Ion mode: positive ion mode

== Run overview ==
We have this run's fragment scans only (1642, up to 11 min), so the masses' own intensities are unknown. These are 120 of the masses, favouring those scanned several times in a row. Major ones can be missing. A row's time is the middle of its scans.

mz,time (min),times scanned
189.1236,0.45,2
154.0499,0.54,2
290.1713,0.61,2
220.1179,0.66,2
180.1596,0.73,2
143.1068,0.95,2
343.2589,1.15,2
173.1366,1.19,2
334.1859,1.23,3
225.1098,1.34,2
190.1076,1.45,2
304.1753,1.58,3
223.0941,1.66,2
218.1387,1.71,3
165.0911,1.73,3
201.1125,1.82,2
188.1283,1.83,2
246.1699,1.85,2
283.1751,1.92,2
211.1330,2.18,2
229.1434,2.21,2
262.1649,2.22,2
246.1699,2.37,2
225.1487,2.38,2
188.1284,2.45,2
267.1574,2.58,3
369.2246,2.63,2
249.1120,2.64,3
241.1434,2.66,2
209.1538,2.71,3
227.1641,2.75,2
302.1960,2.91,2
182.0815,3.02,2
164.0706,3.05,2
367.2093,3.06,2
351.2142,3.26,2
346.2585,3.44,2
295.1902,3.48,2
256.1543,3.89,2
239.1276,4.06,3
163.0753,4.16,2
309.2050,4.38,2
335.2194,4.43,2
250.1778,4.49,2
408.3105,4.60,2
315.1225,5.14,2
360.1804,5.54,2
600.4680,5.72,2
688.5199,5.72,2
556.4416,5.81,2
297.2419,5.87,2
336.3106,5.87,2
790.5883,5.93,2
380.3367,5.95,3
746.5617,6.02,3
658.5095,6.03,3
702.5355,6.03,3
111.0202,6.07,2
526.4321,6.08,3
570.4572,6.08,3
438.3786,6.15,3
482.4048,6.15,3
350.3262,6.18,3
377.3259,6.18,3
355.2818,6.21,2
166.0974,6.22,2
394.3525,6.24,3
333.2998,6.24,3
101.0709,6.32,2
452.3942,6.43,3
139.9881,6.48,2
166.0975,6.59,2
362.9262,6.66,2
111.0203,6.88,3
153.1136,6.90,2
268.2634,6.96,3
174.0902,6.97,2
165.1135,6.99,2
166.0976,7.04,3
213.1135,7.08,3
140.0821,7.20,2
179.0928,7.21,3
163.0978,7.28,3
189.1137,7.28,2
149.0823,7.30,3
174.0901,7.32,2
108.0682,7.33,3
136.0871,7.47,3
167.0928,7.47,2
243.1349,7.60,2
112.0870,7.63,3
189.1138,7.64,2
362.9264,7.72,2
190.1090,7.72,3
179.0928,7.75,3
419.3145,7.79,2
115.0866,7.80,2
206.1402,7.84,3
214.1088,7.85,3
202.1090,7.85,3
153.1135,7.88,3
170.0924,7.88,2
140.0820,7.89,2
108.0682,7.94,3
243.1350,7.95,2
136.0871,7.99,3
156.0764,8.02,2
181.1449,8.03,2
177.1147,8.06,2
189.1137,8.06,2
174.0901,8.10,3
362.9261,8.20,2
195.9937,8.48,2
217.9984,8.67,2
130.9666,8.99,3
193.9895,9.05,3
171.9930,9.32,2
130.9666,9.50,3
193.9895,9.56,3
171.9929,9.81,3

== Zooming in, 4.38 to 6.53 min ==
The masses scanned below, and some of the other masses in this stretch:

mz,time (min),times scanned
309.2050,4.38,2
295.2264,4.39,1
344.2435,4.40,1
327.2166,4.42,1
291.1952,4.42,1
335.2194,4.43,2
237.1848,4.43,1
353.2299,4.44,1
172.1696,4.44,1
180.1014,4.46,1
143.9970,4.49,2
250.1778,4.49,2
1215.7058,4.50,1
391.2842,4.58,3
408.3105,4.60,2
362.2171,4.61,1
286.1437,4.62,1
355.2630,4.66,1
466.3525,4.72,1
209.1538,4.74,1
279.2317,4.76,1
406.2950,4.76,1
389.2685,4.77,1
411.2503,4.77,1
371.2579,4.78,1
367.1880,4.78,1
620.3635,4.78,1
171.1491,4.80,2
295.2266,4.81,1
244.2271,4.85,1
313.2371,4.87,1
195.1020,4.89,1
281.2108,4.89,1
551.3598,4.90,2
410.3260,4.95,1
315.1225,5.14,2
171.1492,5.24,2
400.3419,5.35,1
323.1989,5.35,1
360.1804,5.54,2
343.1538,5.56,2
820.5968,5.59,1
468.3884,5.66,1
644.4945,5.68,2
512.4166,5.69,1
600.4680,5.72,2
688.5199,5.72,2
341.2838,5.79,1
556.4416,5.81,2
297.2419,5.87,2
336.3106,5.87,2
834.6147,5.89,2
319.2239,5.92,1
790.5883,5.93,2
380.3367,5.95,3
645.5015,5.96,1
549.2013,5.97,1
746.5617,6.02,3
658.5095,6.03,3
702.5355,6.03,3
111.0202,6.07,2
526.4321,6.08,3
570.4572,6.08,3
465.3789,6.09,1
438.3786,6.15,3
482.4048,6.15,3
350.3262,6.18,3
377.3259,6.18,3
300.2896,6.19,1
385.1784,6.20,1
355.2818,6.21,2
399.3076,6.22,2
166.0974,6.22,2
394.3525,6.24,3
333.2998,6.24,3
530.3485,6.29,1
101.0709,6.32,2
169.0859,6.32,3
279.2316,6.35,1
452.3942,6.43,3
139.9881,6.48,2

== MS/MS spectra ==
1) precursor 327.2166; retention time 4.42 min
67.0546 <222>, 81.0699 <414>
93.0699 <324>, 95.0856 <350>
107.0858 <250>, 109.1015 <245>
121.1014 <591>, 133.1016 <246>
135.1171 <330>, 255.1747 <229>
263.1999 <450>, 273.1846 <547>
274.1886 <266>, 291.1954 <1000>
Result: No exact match. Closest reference: FA 18:2;O3 ([M+H-H2O]+ 311.2217), shifted by +15.9949 (+O). That gives C18H31O5+. Suggests an extra oxygen (hydroxylated or oxidized form). The scaffold is a hypothesis.
Assigned peaks: 291.1954 = C18H27O3+ (2 H2O lost) | 273.1846 = C18H25O2+ (3 H2O lost) | 255.1747 = C18H23O+ | 135.1171 = C10H15+ | 133.1016 = C10H13+ | 121.1014 = C9H13+ | 109.1015 = C8H13+ | 107.0858 = C8H11+ | 95.0856 = C7H11+ | 93.0699 = C7H9+ | 81.0699 = C6H9+ | 67.0546 = C5H7+

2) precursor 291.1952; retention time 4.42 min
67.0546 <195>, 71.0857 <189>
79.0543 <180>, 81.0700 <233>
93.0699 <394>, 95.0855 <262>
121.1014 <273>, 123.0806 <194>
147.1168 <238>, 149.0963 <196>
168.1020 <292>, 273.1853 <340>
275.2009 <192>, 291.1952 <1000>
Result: Composition C18H27O3+; not identified further. Confidence 1.00.
Assigned peaks: 291.1952 = C18H27O3+ (precursor) | 273.1853 = C18H25O2+ (H2O lost) | 149.0963 = C10H13O+ | 147.1168 = C11H15+ | 123.0806 = C8H11O+ | 121.1014 = C9H13+ | 95.0855 = C7H11+ | 93.0699 = C7H9+ | 81.0700 = C6H9+ | 79.0543 = C6H7+ | 71.0857 = C5H11+ | 67.0546 = C5H7+

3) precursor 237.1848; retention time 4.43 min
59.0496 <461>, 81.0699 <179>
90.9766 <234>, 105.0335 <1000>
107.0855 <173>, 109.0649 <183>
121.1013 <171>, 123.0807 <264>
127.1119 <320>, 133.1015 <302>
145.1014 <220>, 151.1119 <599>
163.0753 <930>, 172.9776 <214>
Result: Ion C15H25O2+, likely [M+H]+ of C15H24O2; structure open. Confidence 0.94.
Assigned peaks: 151.1119 = C10H15O+ (C5H10O lost) | 133.1015 = C10H13+ | 127.1119 = C8H15O+ | 123.0807 = C8H11O+ | 121.1013 = C9H13+ | 109.0649 = C7H9O+ | 107.0855 = C8H11+ | 105.0335 = C7H5O+ | 81.0699 = C6H9+ | 59.0496 = C3H7O+

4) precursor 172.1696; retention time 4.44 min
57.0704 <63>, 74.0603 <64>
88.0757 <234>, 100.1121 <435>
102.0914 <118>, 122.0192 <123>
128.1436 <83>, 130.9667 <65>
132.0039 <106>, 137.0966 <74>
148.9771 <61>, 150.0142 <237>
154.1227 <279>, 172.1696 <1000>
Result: Ion C10H22NO+, likely [M+H]+ of C10H21NO; structure open. Confidence 0.94.
Assigned peaks: 172.1696 = C10H22NO+ (precursor) | 128.1436 = C8H18N+ (C2H4O lost) | 102.0914 = C5H12NO+ (C5H10 lost) | 100.1121 = C6H14N+ (C4H8O lost) | 88.0757 = C4H10NO+ (C6H12 lost) | 74.0603 = C3H8NO+ (C7H14 lost) | 57.0704 = C4H9+
Chance of each structure for C10H21NO [M+H]+: N,N-Dimethyloctanamide, CCCCCCCC(=O)N(C)C (0.08) | N-pentylpentanamide, CCCCCNC(=O)CCCC (0.05) | Decanamide, CCCCCCCCCC(N)=O (0.05) | something else (0.82)

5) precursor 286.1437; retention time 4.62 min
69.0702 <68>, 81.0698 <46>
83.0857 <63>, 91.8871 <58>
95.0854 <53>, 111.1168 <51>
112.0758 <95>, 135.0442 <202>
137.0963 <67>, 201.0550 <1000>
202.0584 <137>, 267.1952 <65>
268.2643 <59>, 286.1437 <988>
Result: Composition C17H20NO3+; not identified further. Confidence 1.00.
Assigned peaks: 286.1437 = C17H20NO3+ (precursor) | 201.0550 = C12H9O3+ (C5H11N lost) | 137.0963 = C9H13O+ | 135.0442 = C8H7O2+ | 112.0758 = C6H10NO+ | 111.1168 = C8H15+ | 95.0854 = C7H11+ | 83.0857 = C6H11+ | 81.0698 = C6H9+ | 69.0702 = C5H9+

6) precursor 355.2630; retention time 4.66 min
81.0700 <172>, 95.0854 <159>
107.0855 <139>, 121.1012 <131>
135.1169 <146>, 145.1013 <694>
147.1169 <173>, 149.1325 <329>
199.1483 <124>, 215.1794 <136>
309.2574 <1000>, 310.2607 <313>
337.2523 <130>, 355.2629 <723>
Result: Composition C24H35O2+; not identified further. Confidence 1.00.
Assigned peaks: 355.2629 = C24H35O2+ (precursor) | 337.2523 = C24H33O+ (H2O lost) | 309.2574 = C23H33+ (CH2O2 lost) | 215.1794 = C16H23+ | 199.1483 = C15H19+ | 149.1325 = C11H17+ | 147.1169 = C11H15+ | 145.1013 = C11H13+ | 135.1169 = C10H15+ | 121.1012 = C9H13+ | 107.0855 = C8H11+ | 95.0854 = C7H11+ | 81.0700 = C6H9+

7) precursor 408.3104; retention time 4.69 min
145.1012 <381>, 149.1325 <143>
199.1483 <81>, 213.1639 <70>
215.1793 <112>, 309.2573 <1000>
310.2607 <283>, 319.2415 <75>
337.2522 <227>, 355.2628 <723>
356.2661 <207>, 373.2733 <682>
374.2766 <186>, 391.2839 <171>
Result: Formula C24H38O4, ion [M+NH4]+. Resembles 12-Ketolithocholic acid (CC(CCC(=O)O)C1CCC2C3CCC4CC(O)CCC4(C)C3CC(=O)C12C) but not peak for peak; possibly an isomer.
Assigned peaks: 391.2839 = C24H39O4+ (NH3 lost) | 373.2733 = C24H37O3+ (H2O + NH3 lost) | 355.2628 = C24H35O2+ (2 H2O + NH3 lost) | 337.2522 = C24H33O+ | 309.2573 = C23H33+ | 215.1793 = C16H23+ | 213.1639 = C16H21+ | 199.1483 = C15H19+ | 149.1325 = C11H17+ | 145.1012 = C11H13+

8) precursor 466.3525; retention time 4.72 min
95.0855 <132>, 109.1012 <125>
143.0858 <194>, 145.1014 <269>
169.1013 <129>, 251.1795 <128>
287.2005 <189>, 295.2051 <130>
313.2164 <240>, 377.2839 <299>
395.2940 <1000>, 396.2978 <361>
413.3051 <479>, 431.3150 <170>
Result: Ion C27H48NO5+, likely [M+NH4]+ of C27H44O5; structure open. Confidence 0.97.
Assigned peaks: 431.3150 = C27H43O4+ (H2O + NH3 lost) | 413.3051 = C27H41O3+ (2 H2O + NH3 lost) | 395.2940 = C27H39O2+ | 377.2839 = C27H37O+ | 251.1795 = C19H23+ | 169.1013 = C13H13+ | 145.1014 = C11H13+ | 143.0858 = C11H11+ | 109.1012 = C8H13+ | 95.0855 = C7H11+
Chance of each structure for C27H44O5 [M+NH4]+: 3alpha,12alpha-Dihydroxy-7-oxo-5beta-cholestan-26-oic acid, CC(CCCC(C)C1CCC2C3C(=O)CC4CC(O)CCC4(C)C3CC(O)C12C)C(=O)O (0.15) | CC1(C)CCC(C(C)(O)C2CCC3(O)C4=CCC5CC(O)C(O)CC5(C)C4CCC23C)O1 (0.04) | something else (0.81)

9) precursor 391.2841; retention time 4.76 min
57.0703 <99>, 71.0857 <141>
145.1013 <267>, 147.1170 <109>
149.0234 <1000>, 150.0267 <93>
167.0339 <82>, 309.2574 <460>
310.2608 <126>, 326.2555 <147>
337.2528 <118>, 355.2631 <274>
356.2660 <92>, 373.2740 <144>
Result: Composition C24H39O4+; not identified further. Confidence 1.00. Likely class: Steroids and steroid derivatives.
Assigned peaks: 373.2740 = C24H37O3+ (H2O lost) | 355.2631 = C24H35O2+ (2 H2O lost) | 337.2528 = C24H33O+ (3 H2O lost) | 309.2574 = C23H33+ | 167.0339 = C8H7O4+ | 149.0234 = C8H5O3+ | 147.1170 = C11H15+ | 145.1013 = C11H13+ | 71.0857 = C5H11+ | 57.0703 = C4H9+

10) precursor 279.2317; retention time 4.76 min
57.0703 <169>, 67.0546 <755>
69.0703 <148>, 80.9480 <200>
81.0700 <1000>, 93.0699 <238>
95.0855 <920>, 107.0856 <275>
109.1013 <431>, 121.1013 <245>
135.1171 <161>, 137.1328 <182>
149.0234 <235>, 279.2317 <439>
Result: Composition C18H31O2+; not identified further. Confidence 1.00.
Assigned peaks: 279.2317 = C18H31O2+ (precursor) | 137.1328 = C10H17+ | 135.1171 = C10H15+ | 121.1013 = C9H13+ | 109.1013 = C8H13+ | 107.0856 = C8H11+ | 95.0855 = C7H11+ | 93.0699 = C7H9+ | 81.0700 = C6H9+ | 69.0703 = C5H9+ | 67.0546 = C5H7+ | 57.0703 = C4H9+

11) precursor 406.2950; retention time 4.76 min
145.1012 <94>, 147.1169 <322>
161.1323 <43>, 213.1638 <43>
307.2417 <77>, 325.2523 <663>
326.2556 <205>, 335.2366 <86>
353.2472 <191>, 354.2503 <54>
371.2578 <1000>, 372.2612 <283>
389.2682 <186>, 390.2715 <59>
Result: Composition C24H40NO4+; not identified further. Confidence 1.00.
Assigned peaks: 389.2682 = C24H37O4+ (NH3 lost) | 371.2578 = C24H35O3+ (H2O + NH3 lost) | 353.2472 = C24H33O2+ (2 H2O + NH3 lost) | 335.2366 = C24H31O+ | 325.2523 = C23H33O+ | 307.2417 = C23H31+ | 213.1638 = C16H21+ | 161.1323 = C12H17+ | 147.1169 = C11H15+ | 145.1012 = C11H13+

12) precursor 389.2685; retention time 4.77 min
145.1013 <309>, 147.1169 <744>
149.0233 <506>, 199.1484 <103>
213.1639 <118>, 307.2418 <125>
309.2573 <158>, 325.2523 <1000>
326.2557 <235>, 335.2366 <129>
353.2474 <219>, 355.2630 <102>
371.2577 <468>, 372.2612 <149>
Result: Composition C24H37O4+; not identified further. Confidence 1.00.
Assigned peaks: 371.2577 = C24H35O3+ (H2O lost) | 353.2474 = C24H33O2+ (2 H2O lost) | 335.2366 = C24H31O+ (3 H2O lost) | 325.2523 = C23H33O+ (CH2O2 + H2O lost) | 309.2573 = C23H33+ (CH4O4 lost) | 307.2418 = C23H31+ | 213.1639 = C16H21+ | 199.1484 = C15H19+ | 149.0233 = C8H5O3+ | 147.1169 = C11H15+ | 145.1013 = C11H13+

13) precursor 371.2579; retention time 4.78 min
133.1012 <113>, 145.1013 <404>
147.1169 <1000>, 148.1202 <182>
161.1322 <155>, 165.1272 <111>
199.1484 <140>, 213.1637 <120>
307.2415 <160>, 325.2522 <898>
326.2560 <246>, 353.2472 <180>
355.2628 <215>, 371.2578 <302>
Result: Composition C24H35O3+; not identified further. Confidence 1.00.
Assigned peaks: 371.2578 = C24H35O3+ (precursor) | 353.2472 = C24H33O2+ (H2O lost) | 325.2522 = C23H33O+ (CH2O2 lost) | 307.2415 = C23H31+ (CH2O2 + H2O lost) | 213.1637 = C16H21+ | 199.1484 = C15H19+ | 165.1272 = C11H17O+ | 161.1322 = C12H17+ | 147.1169 = C11H15+ | 145.1013 = C11H13+ | 133.1012 = C10H13+

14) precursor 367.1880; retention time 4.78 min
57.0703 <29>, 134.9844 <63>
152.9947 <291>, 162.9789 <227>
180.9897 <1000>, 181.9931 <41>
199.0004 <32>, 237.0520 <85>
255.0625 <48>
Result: Ion C16H32O7P+, likely [M+H]+ of C16H31O7P; structure open. Confidence 0.94.
Assigned peaks: 255.0625 = C8H16O7P+ | 237.0520 = C8H14O6P+ | 180.9897 = C4H6O6P+ | 162.9789 = C4H4O5P+ | 152.9947 = C3H6O5P+ | 134.9844 = C3H4O4P+
Chance of each structure for C16H31O7P [M+H]+: CCCCOC(=O)CC(C(=O)O)P(=O)(OCCCC)OCCCC (in silico) (0.07) | CCCCOC(=O)CC(C(=O)OCCCC)P(=O)(OCC)OCC (in silico) (0.05) | something else (0.88)

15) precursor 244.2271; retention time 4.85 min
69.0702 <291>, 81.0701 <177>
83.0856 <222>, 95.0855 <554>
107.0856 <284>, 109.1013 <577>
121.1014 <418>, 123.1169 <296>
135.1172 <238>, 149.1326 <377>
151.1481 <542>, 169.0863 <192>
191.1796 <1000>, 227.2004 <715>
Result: Composition C14H30NO2+; not identified further. Confidence 1.00.
Assigned peaks: 227.2004 = C14H27O2+ (NH3 lost) | 191.1796 = C14H23+ (2 H2O + NH3 lost) | 151.1481 = C11H19+ | 149.1326 = C11H17+ | 123.1169 = C9H15+ | 121.1014 = C9H13+ | 109.1013 = C8H13+ | 107.0856 = C8H11+ | 95.0855 = C7H11+ | 83.0856 = C6H11+ | 81.0701 = C6H9+ | 69.0702 = C5H9+

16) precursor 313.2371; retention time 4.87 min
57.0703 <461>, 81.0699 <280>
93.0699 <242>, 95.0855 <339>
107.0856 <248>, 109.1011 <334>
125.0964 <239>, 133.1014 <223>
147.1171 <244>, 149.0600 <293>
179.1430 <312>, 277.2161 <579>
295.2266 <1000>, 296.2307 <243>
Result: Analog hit: FA 18:2;O3 | [M+H-H2O]+ | delta +2.0157 | +H2. Ion formula C18H33O4+. Treat the relationship as a lead only.
Assigned peaks: 295.2266 = C18H31O3+ (H2O lost) | 277.2161 = C18H29O2+ (2 H2O lost) | 179.1430 = C12H19O+ | 147.1171 = C11H15+ | 133.1014 = C10H13+ | 125.0964 = C8H13O+ | 109.1011 = C8H13+ | 107.0856 = C8H11+ | 95.0855 = C7H11+ | 93.0699 = C7H9+ | 81.0699 = C6H9+ | 57.0703 = C4H9+

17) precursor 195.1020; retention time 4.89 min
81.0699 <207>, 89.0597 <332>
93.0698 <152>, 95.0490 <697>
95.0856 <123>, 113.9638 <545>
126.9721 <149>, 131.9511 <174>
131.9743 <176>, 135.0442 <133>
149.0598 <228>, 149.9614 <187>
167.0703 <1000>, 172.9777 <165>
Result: Ion C11H15O3+, likely [M+H]+ of C11H14O3; structure open. Confidence 0.98.
Assigned peaks: 167.0703 = C9H11O3+ (C2H4 lost) | 149.0598 = C9H9O2+ (C2H6O lost) | 135.0442 = C8H7O2+ (C3H8O lost) | 95.0856 = C7H11+ | 95.0490 = C6H7O+ | 93.0698 = C7H9+ | 81.0699 = C6H9+
Chance of each structure for C11H14O3 [M+H]+: Ethyl 4-ethoxybenzoate, CCOC(=O)c1ccc(OCC)cc1 (0.41) | something else (0.59)

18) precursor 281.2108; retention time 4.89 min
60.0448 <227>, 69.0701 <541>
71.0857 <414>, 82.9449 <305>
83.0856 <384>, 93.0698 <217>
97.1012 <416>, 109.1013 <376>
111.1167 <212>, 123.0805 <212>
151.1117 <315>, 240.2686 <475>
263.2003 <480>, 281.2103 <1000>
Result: Composition C17H29O3+; not identified further. Confidence 1.00.
Assigned peaks: 281.2103 = C17H29O3+ (precursor) | 263.2003 = C17H27O2+ (H2O lost) | 151.1117 = C10H15O+ | 123.0805 = C8H11O+ | 111.1167 = C8H15+ | 109.1013 = C8H13+ | 97.1012 = C7H13+ | 93.0698 = C7H9+ | 83.0856 = C6H11+ | 71.0857 = C5H11+ | 69.0701 = C5H9+

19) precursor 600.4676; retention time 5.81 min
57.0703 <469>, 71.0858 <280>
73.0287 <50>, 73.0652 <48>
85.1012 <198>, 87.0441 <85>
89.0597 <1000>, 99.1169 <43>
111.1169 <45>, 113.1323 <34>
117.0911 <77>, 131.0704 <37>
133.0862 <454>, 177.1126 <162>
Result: [M+NH4]+, C30H62O10, CCCCCCCCCCCCOCCOCCOCCOCCOCCOCCOCCOCCOCCO, Polidocanol [level 2] Chain isomers are possible.
Assigned peaks: 177.1126 = C8H17O4+ | 133.0862 = C6H13O3+ | 131.0704 = C6H11O3+ | 117.0911 = C6H13O2+ | 113.1323 = C8H17+ | 111.1169 = C8H15+ | 99.1169 = C7H15+ | 89.0597 = C4H9O2+ | 87.0441 = C4H7O2+ | 85.1012 = C6H13+ | 73.0652 = C4H9O+ | 71.0858 = C5H11+ | 57.0703 = C4H9+

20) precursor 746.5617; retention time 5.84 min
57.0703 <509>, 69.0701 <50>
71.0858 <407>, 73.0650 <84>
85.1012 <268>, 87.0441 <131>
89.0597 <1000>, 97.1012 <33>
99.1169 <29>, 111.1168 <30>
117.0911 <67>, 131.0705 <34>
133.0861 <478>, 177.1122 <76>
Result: Ion C37H80NO13+, likely [M+NH4]+ of C37H76O13; structure open. Confidence 0.98.
Assigned peaks: 177.1122 = C8H17O4+ | 133.0861 = C6H13O3+ | 117.0911 = C6H13O2+ | 89.0597 = C4H9O2+ | 87.0441 = C4H7O2+ | 85.1012 = C6H13+ | 73.0650 = C4H9O+ | 71.0858 = C5H11+ | 69.0701 = C5H9+ | 57.0703 = C4H9+

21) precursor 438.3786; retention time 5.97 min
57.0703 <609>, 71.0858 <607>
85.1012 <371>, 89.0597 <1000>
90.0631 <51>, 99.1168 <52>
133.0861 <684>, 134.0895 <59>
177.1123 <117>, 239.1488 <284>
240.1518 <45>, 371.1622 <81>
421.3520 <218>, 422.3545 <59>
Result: Ion C23H52NO6+, likely [M+NH4]+ of C23H48O6; structure open. Confidence 0.98.
Assigned peaks: 421.3520 = C23H49O6+ (NH3 lost) | 239.1488 = C10H23O6+ | 99.1168 = C7H15+ | 85.1012 = C6H13+ | 71.0858 = C5H11+ | 57.0703 = C4H9+

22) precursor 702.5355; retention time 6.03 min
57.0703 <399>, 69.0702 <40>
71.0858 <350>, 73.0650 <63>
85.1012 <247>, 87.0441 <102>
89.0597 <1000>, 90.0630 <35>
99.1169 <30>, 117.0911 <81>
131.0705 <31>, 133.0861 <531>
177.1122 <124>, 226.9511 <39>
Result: Ion C35H76NO12+, likely [M+NH4]+ of C35H72O12; structure open. Confidence 0.96.
Assigned peaks: 177.1122 = C8H17O4+ | 133.0861 = C6H13O3+ | 117.0911 = C6H13O2+ | 89.0597 = C4H9O2+ | 87.0441 = C4H7O2+ | 85.1012 = C6H13+ | 73.0650 = C4H9O+ | 71.0858 = C5H11+ | 57.0703 = C4H9+

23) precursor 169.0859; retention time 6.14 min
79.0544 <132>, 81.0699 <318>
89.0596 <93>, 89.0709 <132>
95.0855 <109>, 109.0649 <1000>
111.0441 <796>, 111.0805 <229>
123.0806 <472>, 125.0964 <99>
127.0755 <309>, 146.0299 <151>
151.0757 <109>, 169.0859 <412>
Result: Ion C9H13O3+, likely [M+H]+ of C9H12O3; structure open. Confidence 0.78.
Assigned peaks: 169.0859 = C9H13O3+ (precursor) | 151.0757 = C9H11O2+ (H2O lost) | 127.0755 = C7H11O2+ (C2H2O lost) | 125.0964 = C8H13O+ (CO2 lost) | 123.0806 = C8H11O+ (CH2O2 lost) | 111.0805 = C7H11O+ (C2H2O2 lost) | 111.0441 = C6H7O2+ (C3H6O lost) | 109.0649 = C7H9O+ (C2H4O2 lost) | 95.0855 = C7H11+ (C2H2O3 lost) | 89.0596 = C4H9O2+ (C5H4O lost) | 81.0699 = C6H9+ (C3H4O3 lost) | 79.0544 = C6H7+ (C3H6O3 lost)
Chance of each structure for C9H12O3 [M+H]+: 3-methyl-2-(3-oxobutyl)-2H-furan-5-one, CC(=O)CCC1OC(=O)C=C1C (0.13) | 3,5-dimethyl-5-(2-oxopropyl)furan-2-one, CC(=O)CC1(C)C=C(C)C(=O)O1 (0.05) | CC(=O)CCC1=C(C)COC1=O (in silico) (0.04) | something else (0.78)

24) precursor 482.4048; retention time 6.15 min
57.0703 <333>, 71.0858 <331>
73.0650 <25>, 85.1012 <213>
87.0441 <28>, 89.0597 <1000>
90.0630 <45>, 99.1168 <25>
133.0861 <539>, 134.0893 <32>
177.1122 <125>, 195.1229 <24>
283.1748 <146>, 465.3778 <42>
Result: Ion C25H56NO7+, likely [M+NH4]+ of C25H52O7; structure open. Confidence 1.00.
Assigned peaks: 465.3778 = C25H53O7+ (NH3 lost) | 283.1748 = C12H27O7+ | 85.1012 = C6H13+ | 71.0858 = C5H11+ | 57.0703 = C4H9+

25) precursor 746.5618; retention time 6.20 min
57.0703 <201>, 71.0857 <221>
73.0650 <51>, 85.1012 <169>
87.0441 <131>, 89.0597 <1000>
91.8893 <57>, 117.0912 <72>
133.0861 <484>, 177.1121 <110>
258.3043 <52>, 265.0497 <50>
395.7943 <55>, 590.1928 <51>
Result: Ion C37H80NO13+, likely [M+NH4]+ of C37H76O13; structure open. Confidence 0.94.
Assigned peaks: 177.1121 = C8H17O4+ | 133.0861 = C6H13O3+ | 117.0912 = C6H13O2+ | 89.0597 = C4H9O2+ | 87.0441 = C4H7O2+ | 85.1012 = C6H13+ | 73.0650 = C4H9O+ | 71.0857 = C5H11+ | 57.0703 = C4H9+

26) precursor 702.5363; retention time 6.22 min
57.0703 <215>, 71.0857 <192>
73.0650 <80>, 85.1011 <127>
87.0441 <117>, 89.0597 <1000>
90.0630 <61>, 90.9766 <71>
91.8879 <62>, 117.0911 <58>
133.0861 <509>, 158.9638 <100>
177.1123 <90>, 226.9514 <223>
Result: Ion C35H76NO12+, likely [M+NH4]+ of C35H72O12; structure open. Confidence 0.93.
Assigned peaks: 177.1123 = C8H17O4+ | 133.0861 = C6H13O3+ | 117.0911 = C6H13O2+ | 89.0597 = C4H9O2+ | 87.0441 = C4H7O2+ | 85.1011 = C6H13+ | 73.0650 = C4H9O+ | 71.0857 = C5H11+ | 57.0703 = C4H9+

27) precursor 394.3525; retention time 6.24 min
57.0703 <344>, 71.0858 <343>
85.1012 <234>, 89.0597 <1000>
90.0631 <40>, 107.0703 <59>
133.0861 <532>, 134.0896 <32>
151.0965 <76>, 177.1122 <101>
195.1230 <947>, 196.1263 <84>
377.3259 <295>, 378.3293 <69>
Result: Ion C21H48NO5+, likely [M+NH4]+ of C21H44O5; structure open. Confidence 0.99. Likely class: Organooxygen compounds.
Assigned peaks: 377.3259 = C21H45O5+ (NH3 lost) | 195.1230 = C8H19O5+ | 151.0965 = C6H15O4+ | 107.0703 = C4H11O3+ | 85.1012 = C6H13+ | 71.0858 = C5H11+ | 57.0703 = C4H9+

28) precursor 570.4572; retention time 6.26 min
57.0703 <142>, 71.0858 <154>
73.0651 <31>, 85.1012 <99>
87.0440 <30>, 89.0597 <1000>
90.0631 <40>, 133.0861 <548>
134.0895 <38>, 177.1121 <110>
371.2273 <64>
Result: Ion C29H64NO9+, likely [M+NH4]+ of C29H60O9; structure open. Confidence 0.94. Likely class: Organooxygen compounds.
Assigned peaks: 371.2273 = C16H35O9+ | 177.1121 = C8H17O4+ | 133.0861 = C6H13O3+ | 89.0597 = C4H9O2+ | 85.1012 = C6H13+ | 71.0858 = C5H11+ | 57.0703 = C4H9+
Chance of each structure for C29H60O9 [M+NH4]+: CCCCCCCCCCCC(C)OCCOCCOCCOCCOCCOCCOCCOCCO (0.26) | CCCCCCCCCCCCCOCCOCCOCCOCCOCCOCCOCCOCCO (0.14) | CCCCCCCCCCC(CC)OCCOCCOCCOCCOCCOCCOCCOCCO (in silico) (0.04) | CCCCCCC(CCCCCC)OCCOCCOCCOCCOCCOCCOCCOCCO (in silico) (0.03) | something else (0.53)

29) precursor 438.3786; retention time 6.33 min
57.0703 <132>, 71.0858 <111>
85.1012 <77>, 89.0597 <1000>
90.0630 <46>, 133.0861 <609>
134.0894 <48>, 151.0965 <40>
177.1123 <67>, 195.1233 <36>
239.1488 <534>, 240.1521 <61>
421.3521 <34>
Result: Ion C23H52NO6+, likely [M+NH4]+ of C23H48O6; structure open. Confidence 0.90.
Assigned peaks: 239.1488 = C10H23O6+ | 151.0965 = C6H15O4+ | 85.1012 = C6H13+ | 71.0858 = C5H11+ | 57.0703 = C4H9+
Chance of each structure for C23H48O6 [M+NH4]+: 2-[2-[2-[2-(2-tridecoxyethoxy)ethoxy]ethoxy]ethoxy]ethanol, CCCCCCCCCCCCCOCCOCCOCCOCCOCCO (0.13) | CCCCCCCCCCCC(C)OCCOCCOCCOCCOCCO (in silico) (0.08) | CCCCCCCC(CCCCC)OCCOCCOCCOCCOCCO (0.03) | something else (0.76)

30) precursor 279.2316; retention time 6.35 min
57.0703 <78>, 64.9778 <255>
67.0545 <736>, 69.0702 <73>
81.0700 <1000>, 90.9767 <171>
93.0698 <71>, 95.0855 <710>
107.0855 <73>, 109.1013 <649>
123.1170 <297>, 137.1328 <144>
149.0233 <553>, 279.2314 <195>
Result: Composition C18H31O2+; not identified further. Confidence 1.00. Likely class: Fatty Acyls.
Assigned peaks: 279.2314 = C18H31O2+ (precursor) | 137.1328 = C10H17+ | 123.1170 = C9H15+ | 109.1013 = C8H13+ | 107.0855 = C8H11+ | 95.0855 = C7H11+ | 93.0698 = C7H9+ | 81.0700 = C6H9+ | 69.0702 = C5H9+ | 67.0545 = C5H7+ | 57.0703 = C4H9+

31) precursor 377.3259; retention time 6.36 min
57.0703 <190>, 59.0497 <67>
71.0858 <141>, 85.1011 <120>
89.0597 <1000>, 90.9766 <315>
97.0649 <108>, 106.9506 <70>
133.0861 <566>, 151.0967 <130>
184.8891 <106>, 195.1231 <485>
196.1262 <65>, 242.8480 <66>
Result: Comes out with scan 27, and together they fit one molecule, C21H44O5, as [M+NH4]+ there and [M+H]+ here. So this ion is probably C21H45O5+.
Assigned peaks: 195.1231 = C8H19O5+ | 151.0967 = C6H15O4+ | 97.0649 = C6H9O+ | 85.1011 = C6H13+ | 71.0858 = C5H11+ | 59.0497 = C3H7O+ | 57.0703 = C4H9+
Chance of each structure for C21H44O5 [M+H]+: 2-[2-[2-(2-tridecoxyethoxy)ethoxy]ethoxy]ethanol, CCCCCCCCCCCCCOCCOCCOCCOCCO (0.46) | 2-[2-[2-[2-(11-methyldodecoxy)ethoxy]ethoxy]ethoxy]ethanol, CC(C)CCCCCCCCCCOCCOCCOCCOCCO (0.03) | something else (0.51)

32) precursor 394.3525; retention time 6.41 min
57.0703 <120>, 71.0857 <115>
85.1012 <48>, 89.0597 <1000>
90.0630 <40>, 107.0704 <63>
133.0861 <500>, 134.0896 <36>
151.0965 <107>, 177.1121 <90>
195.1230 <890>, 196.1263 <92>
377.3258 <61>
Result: Ion C21H48NO5+, likely [M+NH4]+ of C21H44O5; structure open. Confidence 0.99.
Assigned peaks: 377.3258 = C21H45O5+ (NH3 lost) | 195.1230 = C8H19O5+ | 151.0965 = C6H15O4+ | 107.0704 = C4H11O3+ | 85.1012 = C6H13+ | 71.0857 = C5H11+ | 57.0703 = C4H9+

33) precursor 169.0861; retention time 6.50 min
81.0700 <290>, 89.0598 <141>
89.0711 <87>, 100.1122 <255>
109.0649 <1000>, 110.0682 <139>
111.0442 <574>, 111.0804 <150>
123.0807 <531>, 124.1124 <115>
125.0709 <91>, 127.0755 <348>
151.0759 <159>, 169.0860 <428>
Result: Ion C9H13O3+, likely [M+H]+ of C9H12O3; structure open. Confidence 0.93.
Assigned peaks: 169.0860 = C9H13O3+ (precursor) | 151.0759 = C9H11O2+ (H2O lost) | 127.0755 = C7H11O2+ (C2H2O lost) | 123.0807 = C8H11O+ (CH2O2 lost) | 111.0804 = C7H11O+ (C2H2O2 lost) | 111.0442 = C6H7O2+ (C3H6O lost) | 109.0649 = C7H9O+ (C2H4O2 lost) | 89.0598 = C4H9O2+ (C5H4O lost) | 81.0700 = C6H9+ (C3H4O3 lost)
Chance of each structure for C9H12O3 [M+H]+: 3,5-dimethyl-5-(2-oxopropyl)furan-2-one, CC(=O)CC1(C)C=C(C)C(=O)O1 (0.11) | 3-methyl-2-(3-oxobutyl)-2H-furan-5-one, CC(=O)CCC1OC(=O)C=C1C (0.09) | 2-(3-oxobutyl)cyclopentane-1,3-dione, CC(=O)CCC1C(=O)CCC1=O (0.04) | CC(=O)CCC1=C(C)COC1=O (in silico) (0.04) | something else (0.72)

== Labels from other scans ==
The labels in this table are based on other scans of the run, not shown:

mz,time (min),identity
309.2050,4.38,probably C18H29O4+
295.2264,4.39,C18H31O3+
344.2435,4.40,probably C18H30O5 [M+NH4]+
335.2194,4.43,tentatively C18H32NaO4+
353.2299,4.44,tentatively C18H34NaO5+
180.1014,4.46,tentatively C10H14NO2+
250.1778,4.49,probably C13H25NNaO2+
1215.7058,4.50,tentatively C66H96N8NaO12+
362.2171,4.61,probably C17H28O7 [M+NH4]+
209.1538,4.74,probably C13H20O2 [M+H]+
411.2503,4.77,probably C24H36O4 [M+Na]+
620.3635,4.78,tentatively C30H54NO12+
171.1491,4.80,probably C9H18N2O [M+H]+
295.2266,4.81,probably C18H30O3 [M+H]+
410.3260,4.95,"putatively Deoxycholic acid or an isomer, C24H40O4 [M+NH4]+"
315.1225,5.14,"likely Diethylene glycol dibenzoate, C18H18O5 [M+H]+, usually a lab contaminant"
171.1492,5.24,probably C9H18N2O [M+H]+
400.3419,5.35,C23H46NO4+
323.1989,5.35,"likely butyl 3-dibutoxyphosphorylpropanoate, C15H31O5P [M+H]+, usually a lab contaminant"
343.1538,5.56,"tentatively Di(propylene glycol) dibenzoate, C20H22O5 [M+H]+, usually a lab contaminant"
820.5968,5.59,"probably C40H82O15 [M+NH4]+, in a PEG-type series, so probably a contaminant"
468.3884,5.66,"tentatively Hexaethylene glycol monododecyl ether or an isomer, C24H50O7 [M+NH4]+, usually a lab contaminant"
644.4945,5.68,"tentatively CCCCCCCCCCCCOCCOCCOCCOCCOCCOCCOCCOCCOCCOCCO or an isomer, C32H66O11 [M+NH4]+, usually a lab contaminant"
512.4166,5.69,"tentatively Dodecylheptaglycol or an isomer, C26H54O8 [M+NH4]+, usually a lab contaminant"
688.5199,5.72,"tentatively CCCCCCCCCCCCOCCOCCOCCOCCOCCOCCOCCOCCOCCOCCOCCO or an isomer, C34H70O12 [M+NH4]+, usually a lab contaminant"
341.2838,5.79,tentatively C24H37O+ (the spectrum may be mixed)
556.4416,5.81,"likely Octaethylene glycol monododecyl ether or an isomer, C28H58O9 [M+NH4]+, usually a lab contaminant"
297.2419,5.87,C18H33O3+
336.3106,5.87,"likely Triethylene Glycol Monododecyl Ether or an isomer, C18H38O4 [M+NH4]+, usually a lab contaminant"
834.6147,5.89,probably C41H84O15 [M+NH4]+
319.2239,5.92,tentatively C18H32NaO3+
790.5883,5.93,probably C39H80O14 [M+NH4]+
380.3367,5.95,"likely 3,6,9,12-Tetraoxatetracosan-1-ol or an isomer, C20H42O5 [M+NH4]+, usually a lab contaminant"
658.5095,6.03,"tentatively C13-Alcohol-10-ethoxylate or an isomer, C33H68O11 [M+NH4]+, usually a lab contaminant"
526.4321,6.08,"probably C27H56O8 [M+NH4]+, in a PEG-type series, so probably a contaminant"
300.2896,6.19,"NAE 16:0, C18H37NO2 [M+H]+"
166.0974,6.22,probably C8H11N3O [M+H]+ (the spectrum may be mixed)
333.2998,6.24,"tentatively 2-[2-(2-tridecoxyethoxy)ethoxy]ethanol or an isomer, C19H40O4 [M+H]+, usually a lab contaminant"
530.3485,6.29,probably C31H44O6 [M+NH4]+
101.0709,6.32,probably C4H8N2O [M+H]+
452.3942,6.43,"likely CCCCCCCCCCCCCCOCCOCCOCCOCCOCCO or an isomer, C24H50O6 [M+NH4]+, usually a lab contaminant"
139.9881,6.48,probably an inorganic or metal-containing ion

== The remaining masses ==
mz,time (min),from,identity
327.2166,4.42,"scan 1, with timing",probably [M+H]+ of the molecule that gives 344.2435 (C18H30O5)
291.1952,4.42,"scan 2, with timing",probably [M+H-2H2O]+ of the molecule that gives 344.2435 (C18H30O5)
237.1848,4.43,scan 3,probably C15H24O2 [M+H]+
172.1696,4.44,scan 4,probably C10H21NO [M+H]+
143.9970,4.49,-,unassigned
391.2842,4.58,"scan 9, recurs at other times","C24H39O4+ (perhaps background, or a peak's tail)"
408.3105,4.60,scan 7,"tentatively 12-Ketolithocholic acid or an isomer, C24H38O4 [M+NH4]+"
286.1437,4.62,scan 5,C17H20NO3+
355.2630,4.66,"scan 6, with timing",probably [M+H-2H2O]+ of the molecule that gives 408.3105 (tentatively 12-Ketolithocholic acid or an isomer)
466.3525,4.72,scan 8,probably C27H44O5 [M+NH4]+
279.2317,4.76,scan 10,C18H31O2+
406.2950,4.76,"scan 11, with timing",probably [M+NH4]+ of the molecule that gives 411.2503 (C24H36O4)
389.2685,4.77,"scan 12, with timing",probably [M+H]+ of the molecule that gives 411.2503 (C24H36O4)
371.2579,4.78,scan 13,C24H35O3+
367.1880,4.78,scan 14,probably C16H31O7P [M+H]+
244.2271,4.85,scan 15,C14H30NO2+
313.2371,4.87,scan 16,C18H33O4+
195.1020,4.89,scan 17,probably C11H14O3 [M+H]+
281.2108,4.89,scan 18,C17H29O3+
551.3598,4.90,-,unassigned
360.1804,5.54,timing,"probably [M+NH4]+ of the molecule that gives 343.1538 (tentatively Di(propylene glycol) dibenzoate), usually a lab contaminant"
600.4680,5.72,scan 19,"putatively Polidocanol or an isomer, C30H62O10 [M+NH4]+, usually a lab contaminant"
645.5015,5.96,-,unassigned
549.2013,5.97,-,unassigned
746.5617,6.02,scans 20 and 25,probably C37H76O13 [M+NH4]+
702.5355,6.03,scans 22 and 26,probably C35H72O12 [M+NH4]+
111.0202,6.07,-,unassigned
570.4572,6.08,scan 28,"probably C29H60O9 [M+NH4]+, in a PEG-type series, so probably a contaminant"
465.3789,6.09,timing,"probably [M+H]+ of the molecule that gives 482.4048 (C25H52O7), in a PEG-type series, so probably a contaminant"
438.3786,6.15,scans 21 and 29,"probably C23H48O6 [M+NH4]+, in a PEG-type series, so probably a contaminant"
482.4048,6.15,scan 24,"probably C25H52O7 [M+NH4]+, in a PEG-type series, so probably a contaminant"
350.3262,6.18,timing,"probably [M+NH4]+ of the molecule that gives 333.2998 (tentatively 2-[2-(2-tridecoxyethoxy)ethoxy]ethanol or an isomer), usually a lab contaminant"
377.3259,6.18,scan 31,probably C21H44O5 [M+H]+
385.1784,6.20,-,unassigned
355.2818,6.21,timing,"probably [M+Na]+ of the molecule that gives 333.2998 (tentatively 2-[2-(2-tridecoxyethoxy)ethoxy]ethanol or an isomer), usually a lab contaminant"
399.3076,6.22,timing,probably [M+Na]+ of the molecule that gives 377.3259 (C21H44O5)
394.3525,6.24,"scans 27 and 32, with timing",probably [M+NH4]+ of the molecule that gives 377.3259 (C21H44O5)
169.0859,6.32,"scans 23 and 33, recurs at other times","probably C9H12O3 [M+H]+ (perhaps background, or a peak's tail)"
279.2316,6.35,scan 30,C18H31O2+

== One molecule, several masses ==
- At 4.40 min, 3 masses probably come from one molecule, C18H30O5: 344.2435 [M+NH4]+, 327.2166 [M+H]+ and 291.1952 [M+H-2H2O]+.
- At 4.60 min, 2 masses probably come from one molecule, tentatively 12-Ketolithocholic acid or an isomer (C24H38O4): 408.3105 [M+NH4]+ and 355.2630 [M+H-2H2O]+.
- At 4.77 min, 3 masses probably come from one molecule, C24H36O4: 411.2503 [M+Na]+, 389.2685 [M+H]+ and 406.2950 [M+NH4]+.
- At 5.56 min, 2 masses probably come from one molecule, tentatively Di(propylene glycol) dibenzoate (C20H22O5), usually a lab contaminant: 343.1538 [M+H]+ and 360.1804 [M+NH4]+.
- At 6.15 min, 2 masses probably come from one molecule, C25H52O7, in a PEG-type series, so probably a contaminant: 482.4048 [M+NH4]+ and 465.3789 [M+H]+.
- At 6.18 min, 3 masses probably come from one molecule, C21H44O5: 377.3259 [M+H]+, 399.3076 [M+Na]+ and 394.3525 [M+NH4]+.
- At 6.24 min, 3 masses probably come from one molecule, tentatively 2-[2-(2-tridecoxyethoxy)ethoxy]ethanol or an isomer (C19H40O4), usually a lab contaminant: 333.2998 [M+H]+, 355.2818 [M+Na]+ and 350.3262 [M+NH4]+.